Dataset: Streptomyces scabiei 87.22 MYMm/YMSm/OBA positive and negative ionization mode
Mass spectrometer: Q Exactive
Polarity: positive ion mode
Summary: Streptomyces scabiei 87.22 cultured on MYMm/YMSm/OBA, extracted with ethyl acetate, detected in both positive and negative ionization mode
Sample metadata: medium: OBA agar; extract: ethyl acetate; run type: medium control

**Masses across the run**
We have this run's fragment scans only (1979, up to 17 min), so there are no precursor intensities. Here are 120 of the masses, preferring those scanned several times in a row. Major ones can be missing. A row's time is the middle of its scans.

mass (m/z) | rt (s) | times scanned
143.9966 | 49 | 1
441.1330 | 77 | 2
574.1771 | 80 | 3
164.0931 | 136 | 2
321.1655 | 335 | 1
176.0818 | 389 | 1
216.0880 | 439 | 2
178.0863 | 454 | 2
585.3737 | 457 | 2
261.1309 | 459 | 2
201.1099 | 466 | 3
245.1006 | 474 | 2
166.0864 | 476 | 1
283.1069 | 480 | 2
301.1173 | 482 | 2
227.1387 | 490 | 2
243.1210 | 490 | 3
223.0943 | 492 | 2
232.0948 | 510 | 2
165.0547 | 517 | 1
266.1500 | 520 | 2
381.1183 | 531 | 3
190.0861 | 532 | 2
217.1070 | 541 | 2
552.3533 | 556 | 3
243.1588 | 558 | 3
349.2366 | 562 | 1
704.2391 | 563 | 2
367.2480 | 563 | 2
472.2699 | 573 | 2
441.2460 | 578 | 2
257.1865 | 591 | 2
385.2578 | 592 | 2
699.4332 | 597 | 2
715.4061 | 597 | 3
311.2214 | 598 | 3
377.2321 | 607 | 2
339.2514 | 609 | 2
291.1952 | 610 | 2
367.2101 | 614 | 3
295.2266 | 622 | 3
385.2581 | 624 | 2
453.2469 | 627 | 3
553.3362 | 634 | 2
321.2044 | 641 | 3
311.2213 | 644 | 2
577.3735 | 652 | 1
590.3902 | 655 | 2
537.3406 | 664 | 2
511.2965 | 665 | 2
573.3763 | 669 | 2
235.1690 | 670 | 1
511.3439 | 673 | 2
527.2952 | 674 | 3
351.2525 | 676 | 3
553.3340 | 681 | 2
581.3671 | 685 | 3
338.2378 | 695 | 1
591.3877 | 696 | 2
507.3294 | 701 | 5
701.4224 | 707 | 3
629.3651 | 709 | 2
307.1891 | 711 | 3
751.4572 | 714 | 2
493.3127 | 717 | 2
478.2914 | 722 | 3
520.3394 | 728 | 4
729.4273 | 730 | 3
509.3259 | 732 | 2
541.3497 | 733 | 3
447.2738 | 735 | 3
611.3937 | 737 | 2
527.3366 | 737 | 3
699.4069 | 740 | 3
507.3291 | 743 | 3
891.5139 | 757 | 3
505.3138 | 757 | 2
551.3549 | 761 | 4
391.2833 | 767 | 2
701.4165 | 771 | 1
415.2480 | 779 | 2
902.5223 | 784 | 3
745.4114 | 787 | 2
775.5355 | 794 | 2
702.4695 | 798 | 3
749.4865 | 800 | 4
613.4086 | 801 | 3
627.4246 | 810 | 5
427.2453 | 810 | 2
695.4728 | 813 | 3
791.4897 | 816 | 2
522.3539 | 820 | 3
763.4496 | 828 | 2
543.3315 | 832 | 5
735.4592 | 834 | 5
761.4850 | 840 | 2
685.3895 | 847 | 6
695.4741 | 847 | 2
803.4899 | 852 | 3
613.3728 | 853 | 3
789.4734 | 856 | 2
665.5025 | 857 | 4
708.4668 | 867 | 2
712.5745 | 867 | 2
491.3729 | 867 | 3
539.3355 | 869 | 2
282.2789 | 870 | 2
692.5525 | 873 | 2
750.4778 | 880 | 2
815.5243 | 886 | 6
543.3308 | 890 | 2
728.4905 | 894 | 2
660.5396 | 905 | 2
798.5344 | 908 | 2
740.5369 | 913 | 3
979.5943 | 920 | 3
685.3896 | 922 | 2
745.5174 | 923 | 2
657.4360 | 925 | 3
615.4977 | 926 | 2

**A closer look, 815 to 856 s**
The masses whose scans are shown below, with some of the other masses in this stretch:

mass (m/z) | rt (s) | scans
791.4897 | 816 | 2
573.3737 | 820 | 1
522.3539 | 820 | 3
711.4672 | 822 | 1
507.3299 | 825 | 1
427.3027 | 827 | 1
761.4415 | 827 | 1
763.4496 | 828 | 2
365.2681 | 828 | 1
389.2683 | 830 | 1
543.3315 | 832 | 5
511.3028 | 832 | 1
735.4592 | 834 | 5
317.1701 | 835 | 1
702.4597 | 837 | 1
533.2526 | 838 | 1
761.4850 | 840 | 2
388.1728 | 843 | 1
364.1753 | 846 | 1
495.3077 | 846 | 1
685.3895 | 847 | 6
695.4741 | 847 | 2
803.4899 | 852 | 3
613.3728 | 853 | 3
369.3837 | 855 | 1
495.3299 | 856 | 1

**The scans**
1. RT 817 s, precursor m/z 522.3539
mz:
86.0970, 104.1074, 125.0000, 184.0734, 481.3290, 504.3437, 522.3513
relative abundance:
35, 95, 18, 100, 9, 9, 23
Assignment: LPC 18:1, C26H52NO7P, [M+H]+; lysophosphatidylcholine by its class-specific fragments.
Assigned peaks: 522.3513 C26H53NO7P+ (precursor) | 481.3290 C24H50O7P+ loss of C2H3N | 184.0734 C5H15NO4P+ | 125.0000 C2H6O4P+ | 104.1074 C5H14NO+ | 86.0970 C5H12N+

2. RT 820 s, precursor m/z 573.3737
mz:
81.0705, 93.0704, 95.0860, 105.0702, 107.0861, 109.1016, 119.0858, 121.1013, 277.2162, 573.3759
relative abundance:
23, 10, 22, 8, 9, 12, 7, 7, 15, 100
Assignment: By mass alone: 121.1013 C9H13+, 119.0858 C9H11+, 109.1016 C8H13+, 107.0861 C8H11+, 105.0702 C8H9+, 95.0860 C7H11+, 93.0704 C7H9+.

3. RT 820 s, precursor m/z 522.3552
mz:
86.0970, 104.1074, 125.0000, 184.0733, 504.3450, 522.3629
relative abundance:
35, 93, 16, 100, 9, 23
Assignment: [M+H]+ of LPC 18:1, C26H52NO7P (rule-based lipid annotation). The chain is known only by its carbons and double bonds.
Assigned peaks: 504.3450 C26H51NO6P+ loss of H2O | 184.0733 C5H15NO4P+ | 125.0000 C2H6O4P+ | 104.1074 C5H14NO+ | 86.0970 C5H12N+

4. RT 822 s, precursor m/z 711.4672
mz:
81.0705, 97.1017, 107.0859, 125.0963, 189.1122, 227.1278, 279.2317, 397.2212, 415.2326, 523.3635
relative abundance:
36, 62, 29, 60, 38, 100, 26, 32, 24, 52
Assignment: Best ion formula, uncertain: C39H67O11+.
Assigned peaks: 523.3635 C30H51O7+ | 415.2326 C21H35O8+ | 279.2317 C18H31O2+ | 227.1278 C12H19O4+ | 189.1122 C9H17O4+ | 125.0963 C8H13O+ | 107.0859 C8H11+ | 97.1017 C7H13+ | 81.0705 C6H9+

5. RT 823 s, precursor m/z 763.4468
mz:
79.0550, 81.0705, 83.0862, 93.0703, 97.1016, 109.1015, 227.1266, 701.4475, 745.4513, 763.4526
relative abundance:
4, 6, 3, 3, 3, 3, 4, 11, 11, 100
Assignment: By mass alone: 109.1015 C8H13+, 97.1016 C7H13+, 93.0703 C7H9+, 81.0705 C6H9+.

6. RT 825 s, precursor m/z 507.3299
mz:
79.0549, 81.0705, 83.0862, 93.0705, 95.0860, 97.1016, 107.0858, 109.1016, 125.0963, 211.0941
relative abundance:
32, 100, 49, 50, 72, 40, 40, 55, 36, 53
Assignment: By mass alone: 125.0963 C8H13O+, 109.1016 C8H13+, 107.0858 C8H11+, 97.1016 C7H13+, 95.0860 C7H11+, 93.0705 C7H9+, 81.0705 C6H9+, 79.0549 C6H7+.

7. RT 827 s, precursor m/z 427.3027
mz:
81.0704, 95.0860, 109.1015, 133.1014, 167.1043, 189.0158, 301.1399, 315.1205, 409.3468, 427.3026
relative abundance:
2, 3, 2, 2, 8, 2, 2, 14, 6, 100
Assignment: By mass alone: 133.1014 C10H13+, 109.1015 C8H13+, 95.0860 C7H11+, 81.0704 C6H9+.

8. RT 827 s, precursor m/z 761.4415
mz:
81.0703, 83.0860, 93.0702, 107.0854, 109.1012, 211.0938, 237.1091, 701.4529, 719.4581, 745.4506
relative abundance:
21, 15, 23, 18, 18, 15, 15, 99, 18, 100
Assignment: Best ion formula, uncertain: C40H66NaO12+. This ion alone may not settle the call.

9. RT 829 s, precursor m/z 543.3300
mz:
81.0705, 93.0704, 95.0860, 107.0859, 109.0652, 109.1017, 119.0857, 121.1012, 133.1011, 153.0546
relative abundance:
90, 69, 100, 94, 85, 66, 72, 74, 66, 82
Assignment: Likely formula C32H46O7 ([M+H]+, ion C32H47O7+).
Assigned peaks: 153.0546 C8H9O3+ | 133.1011 C10H13+ | 121.1012 C9H13+ | 119.0857 C9H11+ | 109.1017 C8H13+ | 109.0652 C7H9O+ | 107.0859 C8H11+ | 95.0860 C7H11+ | 93.0704 C7H9+ | 81.0705 C6H9+

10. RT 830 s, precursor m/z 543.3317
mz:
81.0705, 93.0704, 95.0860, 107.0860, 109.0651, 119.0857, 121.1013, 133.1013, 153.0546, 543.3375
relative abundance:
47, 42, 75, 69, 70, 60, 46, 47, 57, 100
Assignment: Level 3: related to the [M+H]+ ion of carbenoxolone, CC1(C(=O)O)CCC2(C)CCC3(C)C(=CC(=O)C4C5(C)CCC(OC(=O)CCC(=O)O)C(C)(C)C5CCC43C)C2C1, with -C2H4 (-28.0313 Da). Ion C32H47O7+, neutral C32H46O7. The formula is firmer than the structure.
Assigned peaks: 543.3375 C32H47O7+ (precursor) | 133.1013 C10H13+ | 121.1013 C9H13+ | 119.0857 C9H11+ | 109.0651 C7H9O+ | 107.0860 C8H11+ | 95.0860 C7H11+ | 93.0704 C7H9+ | 81.0705 C6H9+

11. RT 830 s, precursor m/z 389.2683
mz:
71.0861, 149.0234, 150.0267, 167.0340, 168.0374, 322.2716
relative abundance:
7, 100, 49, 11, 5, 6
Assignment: Likely formula C24H36O4 ([M+H]+, ion C24H37O4+). Class: Benzene and substituted derivatives.
Assigned peaks: 167.0340 C8H7O4+ | 149.0234 C8H5O3+ | 71.0861 C5H11+
Ranked candidates for C24H36O4 [M+H]+: 2-O-(2-cyclohexylethyl) 1-O-octyl benzene-1,2-dicarboxylate, CCCCCCCCOC(=O)c1ccccc1C(=O)OCCC1CCCCC1 0.13 | CCCCC(CC)COC(=O)c1ccccc1C(=O)OCCC1CCCCC1 0.13 | 2-O-(2-ethylcyclohexyl) 1-O-octyl benzene-1,2-dicarboxylate, CCCCCCCCOC(=O)c1ccccc1C(=O)OC1CCCCC1CC 0.05 | something else 0.69

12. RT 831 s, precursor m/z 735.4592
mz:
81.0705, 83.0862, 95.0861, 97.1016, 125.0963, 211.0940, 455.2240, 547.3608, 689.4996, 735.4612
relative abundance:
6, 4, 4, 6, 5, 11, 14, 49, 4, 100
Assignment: By mass alone: 125.0963 C8H13O+, 97.1016 C7H13+, 95.0861 C7H11+.

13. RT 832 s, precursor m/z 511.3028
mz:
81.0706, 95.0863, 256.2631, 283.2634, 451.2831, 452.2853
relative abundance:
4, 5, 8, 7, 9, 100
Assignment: Likely formula C29H44O6 ([M+Na]+, ion C29H44NaO6+).

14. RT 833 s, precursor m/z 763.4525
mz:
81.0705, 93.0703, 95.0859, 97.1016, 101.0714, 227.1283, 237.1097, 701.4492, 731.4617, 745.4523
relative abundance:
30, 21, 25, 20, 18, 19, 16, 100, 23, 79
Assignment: By mass alone: 101.0714 C4H9N2O+, 97.1016 C7H13+, 95.0859 C7H11+, 93.0703 C7H9+, 81.0705 C6H9+.

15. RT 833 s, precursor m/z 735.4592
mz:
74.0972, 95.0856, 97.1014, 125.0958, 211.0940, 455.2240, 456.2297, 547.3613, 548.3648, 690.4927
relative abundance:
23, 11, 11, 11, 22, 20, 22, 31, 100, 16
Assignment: By mass alone: 97.1014 C7H13+, 95.0856 C7H11+.

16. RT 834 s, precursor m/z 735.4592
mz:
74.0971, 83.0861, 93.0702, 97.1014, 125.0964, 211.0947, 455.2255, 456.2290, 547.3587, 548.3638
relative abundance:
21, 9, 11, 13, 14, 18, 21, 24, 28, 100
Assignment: By mass alone: 125.0964 C8H13O+, 97.1014 C7H13+, 93.0702 C7H9+, 83.0861 C6H11+.

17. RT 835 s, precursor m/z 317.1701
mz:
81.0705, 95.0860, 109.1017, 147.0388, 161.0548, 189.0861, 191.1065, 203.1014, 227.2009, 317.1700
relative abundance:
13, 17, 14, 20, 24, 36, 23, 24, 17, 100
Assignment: By mass alone: 109.1017 C8H13+, 95.0860 C7H11+, 81.0705 C6H9+.

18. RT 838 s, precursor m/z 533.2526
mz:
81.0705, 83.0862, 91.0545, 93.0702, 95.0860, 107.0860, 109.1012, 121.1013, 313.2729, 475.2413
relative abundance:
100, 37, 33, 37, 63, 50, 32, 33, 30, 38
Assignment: By mass alone: 121.1013 C9H13+, 109.1012 C8H13+, 107.0860 C8H11+, 95.0860 C7H11+, 93.0702 C7H9+, 91.0545 C7H7+, 81.0705 C6H9+. Candidate ion formulas, none certain: C24H41N2O9S+ 0.16.

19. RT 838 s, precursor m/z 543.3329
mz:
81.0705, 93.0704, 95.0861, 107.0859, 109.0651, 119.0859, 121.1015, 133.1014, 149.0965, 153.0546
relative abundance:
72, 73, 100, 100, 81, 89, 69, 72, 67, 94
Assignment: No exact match. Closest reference: Cucurbitacin IIb, CC(C)(O)CCC(=O)C(C)(O)C1C(O)CC2(C)C3CC=C4C(CC(O)C(O)C4(C)C)C3(C)C(=O)CC12C ([M+H-2H2O]+ 485.3262), shifted by +58.0055 (+C2H2O2). Ion formula C32H47O7+. The formula is firmer than the structure.
Assigned peaks: 153.0546 C8H9O3+ | 149.0965 C10H13O+ | 133.1014 C10H13+ | 121.1015 C9H13+ | 119.0859 C9H11+ | 109.0651 C7H9O+ | 107.0859 C8H11+ | 95.0861 C7H11+ | 93.0704 C7H9+ | 81.0705 C6H9+

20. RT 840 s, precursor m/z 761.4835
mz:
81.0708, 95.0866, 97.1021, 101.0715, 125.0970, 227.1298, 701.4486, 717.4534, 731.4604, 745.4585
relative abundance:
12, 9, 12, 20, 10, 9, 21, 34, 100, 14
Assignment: By mass alone: 101.0715 C4H9N2O+.

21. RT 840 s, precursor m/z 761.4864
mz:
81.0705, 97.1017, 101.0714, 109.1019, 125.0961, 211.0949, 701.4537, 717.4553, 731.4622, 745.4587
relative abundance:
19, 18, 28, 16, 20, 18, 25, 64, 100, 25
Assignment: By mass alone: 125.0961 C8H13O+, 101.0714 C4H9N2O+, 97.1017 C7H13+, 81.0705 C6H9+.

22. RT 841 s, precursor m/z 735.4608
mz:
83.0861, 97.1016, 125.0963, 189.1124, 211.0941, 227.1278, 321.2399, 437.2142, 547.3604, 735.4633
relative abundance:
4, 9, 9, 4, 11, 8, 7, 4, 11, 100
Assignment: By mass alone: 125.0963 C8H13O+, 97.1016 C7H13+, 83.0861 C6H11+.

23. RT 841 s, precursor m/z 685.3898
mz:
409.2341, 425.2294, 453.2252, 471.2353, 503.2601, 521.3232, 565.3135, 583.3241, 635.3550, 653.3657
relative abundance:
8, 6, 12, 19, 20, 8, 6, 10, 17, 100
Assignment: Best ion formula, uncertain: C37H58NaO10+. A better scan would help confirm this.
Assigned peaks: 653.3657 C36H54NaO9+ loss of CH4O | 583.3241 C32H48NaO8+ | 565.3135 C32H46NaO7+ | 521.3232 C31H46NaO5+ | 471.2353 C25H36NaO7+ | 453.2252 C25H34NaO6+

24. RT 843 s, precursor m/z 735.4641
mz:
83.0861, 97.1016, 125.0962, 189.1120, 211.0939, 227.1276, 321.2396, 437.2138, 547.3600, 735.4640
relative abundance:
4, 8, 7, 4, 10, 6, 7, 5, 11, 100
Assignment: By mass alone: 125.0962 C8H13O+, 97.1016 C7H13+, 83.0861 C6H11+.

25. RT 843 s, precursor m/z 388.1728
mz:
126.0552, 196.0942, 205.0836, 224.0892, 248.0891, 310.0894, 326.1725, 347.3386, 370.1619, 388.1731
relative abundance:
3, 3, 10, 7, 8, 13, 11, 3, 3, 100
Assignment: Composition C19H27NNaO6+; not identified further.
Assigned peaks: 388.1731 C19H27NNaO6+ (precursor) | 326.1725 C18H25NNaO3+ loss of CH2O3 | 248.0891 C11H15NNaO4+ | 224.0892 C9H15NNaO4+ | 205.0836 C10H14NaO3+ | 196.0942 C8H15NNaO3+ | 126.0552 C6H8NO2+

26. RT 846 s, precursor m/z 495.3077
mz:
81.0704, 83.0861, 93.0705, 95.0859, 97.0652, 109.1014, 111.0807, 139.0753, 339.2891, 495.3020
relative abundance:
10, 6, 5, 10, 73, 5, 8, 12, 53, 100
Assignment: By mass alone: 111.0807 C7H11O+, 109.1014 C8H13+, 97.0652 C6H9O+, 95.0859 C7H11+, 93.0705 C7H9+, 83.0861 C6H11+, 81.0704 C6H9+. Candidate ion formulas, none certain: C29H44NaO5+ 0.12.

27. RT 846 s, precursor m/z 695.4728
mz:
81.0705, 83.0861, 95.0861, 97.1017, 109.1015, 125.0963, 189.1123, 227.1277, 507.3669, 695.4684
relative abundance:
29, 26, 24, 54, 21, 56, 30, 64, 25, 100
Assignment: By mass alone: 125.0963 C8H13O+, 109.1015 C8H13+, 97.1017 C7H13+, 95.0861 C7H11+, 83.0861 C6H11+, 81.0705 C6H9+.

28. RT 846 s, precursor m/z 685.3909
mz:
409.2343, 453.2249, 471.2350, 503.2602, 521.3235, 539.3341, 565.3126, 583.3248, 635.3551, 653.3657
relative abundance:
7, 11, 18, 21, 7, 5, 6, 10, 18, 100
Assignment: Likely formula C37H58O10 ([M+Na]+, ion C37H58NaO10+). A better scan would help confirm this.
Assigned peaks: 653.3657 C36H54NaO9+ loss of CH4O | 583.3248 C32H48NaO8+ | 539.3341 C31H48NaO6+ | 521.3235 C31H46NaO5+ | 471.2350 C25H36NaO7+ | 453.2249 C25H34NaO6+

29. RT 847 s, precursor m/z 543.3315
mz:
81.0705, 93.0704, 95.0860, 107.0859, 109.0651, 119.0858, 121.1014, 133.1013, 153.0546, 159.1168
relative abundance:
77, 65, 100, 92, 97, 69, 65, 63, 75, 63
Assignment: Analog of carbenoxolone (CC1(C(=O)O)CCC2(C)CCC3(C)C(=CC(=O)C4C5(C)CCC(OC(=O)CCC(=O)O)C(C)(C)C5CCC43C)C2C1); mass difference -28.0313, -C2H4. Likely C32H46O7, observed as [M+H]+. Treat the relationship as a lead only.
Assigned peaks: 159.1168 C12H15+ | 133.1013 C10H13+ | 121.1014 C9H13+ | 119.0858 C9H11+ | 109.0651 C7H9O+ | 107.0859 C8H11+ | 95.0860 C7H11+ | 93.0704 C7H9+ | 81.0705 C6H9+

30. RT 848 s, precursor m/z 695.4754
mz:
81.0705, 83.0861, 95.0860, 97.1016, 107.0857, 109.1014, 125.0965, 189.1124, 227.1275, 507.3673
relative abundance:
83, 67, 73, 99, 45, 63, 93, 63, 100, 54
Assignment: By mass alone: 125.0965 C8H13O+, 109.1014 C8H13+, 107.0857 C8H11+, 97.1016 C7H13+, 95.0860 C7H11+, 83.0861 C6H11+, 81.0705 C6H9+.

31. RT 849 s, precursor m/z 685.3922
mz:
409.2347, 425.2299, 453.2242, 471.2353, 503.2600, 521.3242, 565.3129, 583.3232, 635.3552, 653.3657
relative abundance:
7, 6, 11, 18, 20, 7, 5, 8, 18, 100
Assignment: Likely formula C37H58O10 ([M+Na]+, ion C37H58NaO10+). A better scan would help confirm this.
Assigned peaks: 653.3657 C36H54NaO9+ loss of CH4O | 521.3242 C31H46NaO5+ | 471.2353 C25H36NaO7+ | 425.2299 C24H34NaO5+ | 409.2347 C24H34NaO4+

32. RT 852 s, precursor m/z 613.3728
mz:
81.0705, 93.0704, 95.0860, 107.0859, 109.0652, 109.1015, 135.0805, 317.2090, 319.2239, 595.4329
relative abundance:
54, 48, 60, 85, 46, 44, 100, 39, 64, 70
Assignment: Best ion formula, uncertain: C36H53O8+.
Assigned peaks: 135.0805 C9H11O+ | 109.1015 C8H13+ | 109.0652 C7H9O+ | 107.0859 C8H11+ | 95.0860 C7H11+ | 93.0704 C7H9+ | 81.0705 C6H9+

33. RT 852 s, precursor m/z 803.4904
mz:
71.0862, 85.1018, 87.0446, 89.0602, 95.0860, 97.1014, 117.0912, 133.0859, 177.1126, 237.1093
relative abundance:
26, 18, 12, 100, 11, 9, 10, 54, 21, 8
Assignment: Likely formula C43H72O12 ([M+Na]+, ion C43H72NaO12+). This ion alone may not settle the call.
Assigned peaks: 237.1093 C11H18NaO4+ | 117.0912 C6H13O2+ | 97.1014 C7H13+ | 95.0860 C7H11+ | 87.0446 C4H7O2+ | 85.1018 C6H13+ | 71.0862 C5H11+

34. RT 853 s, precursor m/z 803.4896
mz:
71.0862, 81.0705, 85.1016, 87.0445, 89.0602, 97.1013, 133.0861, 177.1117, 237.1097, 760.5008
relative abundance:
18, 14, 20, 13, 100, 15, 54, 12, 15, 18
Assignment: By mass alone: 133.0861 C6H13O3+, 97.1013 C7H13+, 89.0602 C4H9O2+, 87.0445 C4H7O2+, 85.1016 C6H13+, 81.0705 C6H9+, 71.0862 C5H11+.

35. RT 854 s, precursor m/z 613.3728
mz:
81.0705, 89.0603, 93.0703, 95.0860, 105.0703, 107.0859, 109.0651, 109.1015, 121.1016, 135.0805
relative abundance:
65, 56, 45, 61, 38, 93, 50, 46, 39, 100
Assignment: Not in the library, but it fragments like carbenoxolone (CC1(C(=O)O)CCC2(C)CCC3(C)C(=CC(=O)C4C5(C)CCC(OC(=O)CCC(=O)O)C(C)(C)C5CCC43C)C2C1) offset by +42.0106 = +C2H2O. Ion C36H53O8+, neutral C36H52O8. Treat the relationship as a lead only.
Assigned peaks: 135.0805 C9H11O+ | 121.1016 C9H13+ | 109.1015 C8H13+ | 109.0651 C7H9O+ | 107.0859 C8H11+ | 105.0703 C8H9+ | 95.0860 C7H11+ | 93.0703 C7H9+ | 81.0705 C6H9+

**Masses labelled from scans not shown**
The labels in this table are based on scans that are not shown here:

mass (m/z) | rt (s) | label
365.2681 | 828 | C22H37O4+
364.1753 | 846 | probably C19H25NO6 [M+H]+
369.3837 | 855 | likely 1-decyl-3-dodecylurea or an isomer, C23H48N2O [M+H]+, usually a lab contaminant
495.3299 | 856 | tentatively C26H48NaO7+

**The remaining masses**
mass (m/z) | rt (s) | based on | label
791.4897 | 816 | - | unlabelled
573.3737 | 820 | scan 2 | unlabelled
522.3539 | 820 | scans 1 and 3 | LPC 18:1, C26H52NO7P [M+H]+
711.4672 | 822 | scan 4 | tentatively C39H67O11+
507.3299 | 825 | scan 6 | unlabelled
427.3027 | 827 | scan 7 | unlabelled
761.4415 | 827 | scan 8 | tentatively C40H66NaO12+
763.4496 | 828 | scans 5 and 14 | unlabelled
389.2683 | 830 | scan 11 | probably C24H36O4 [M+H]+
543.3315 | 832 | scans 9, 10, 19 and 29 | probably C32H46O7 [M+H]+
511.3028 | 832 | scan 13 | probably C29H44O6 [M+Na]+
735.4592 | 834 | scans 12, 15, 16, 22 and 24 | unlabelled
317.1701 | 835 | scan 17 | unlabelled
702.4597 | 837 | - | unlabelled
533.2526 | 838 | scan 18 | unlabelled
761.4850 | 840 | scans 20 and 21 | unlabelled
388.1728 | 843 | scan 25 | C19H27NNaO6+
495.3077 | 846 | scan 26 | unlabelled
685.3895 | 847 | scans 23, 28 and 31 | probably C37H58O10 [M+Na]+
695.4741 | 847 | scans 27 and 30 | unlabelled
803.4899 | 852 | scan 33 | probably C43H72O12 [M+Na]+
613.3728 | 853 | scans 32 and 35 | tentatively C36H53O8+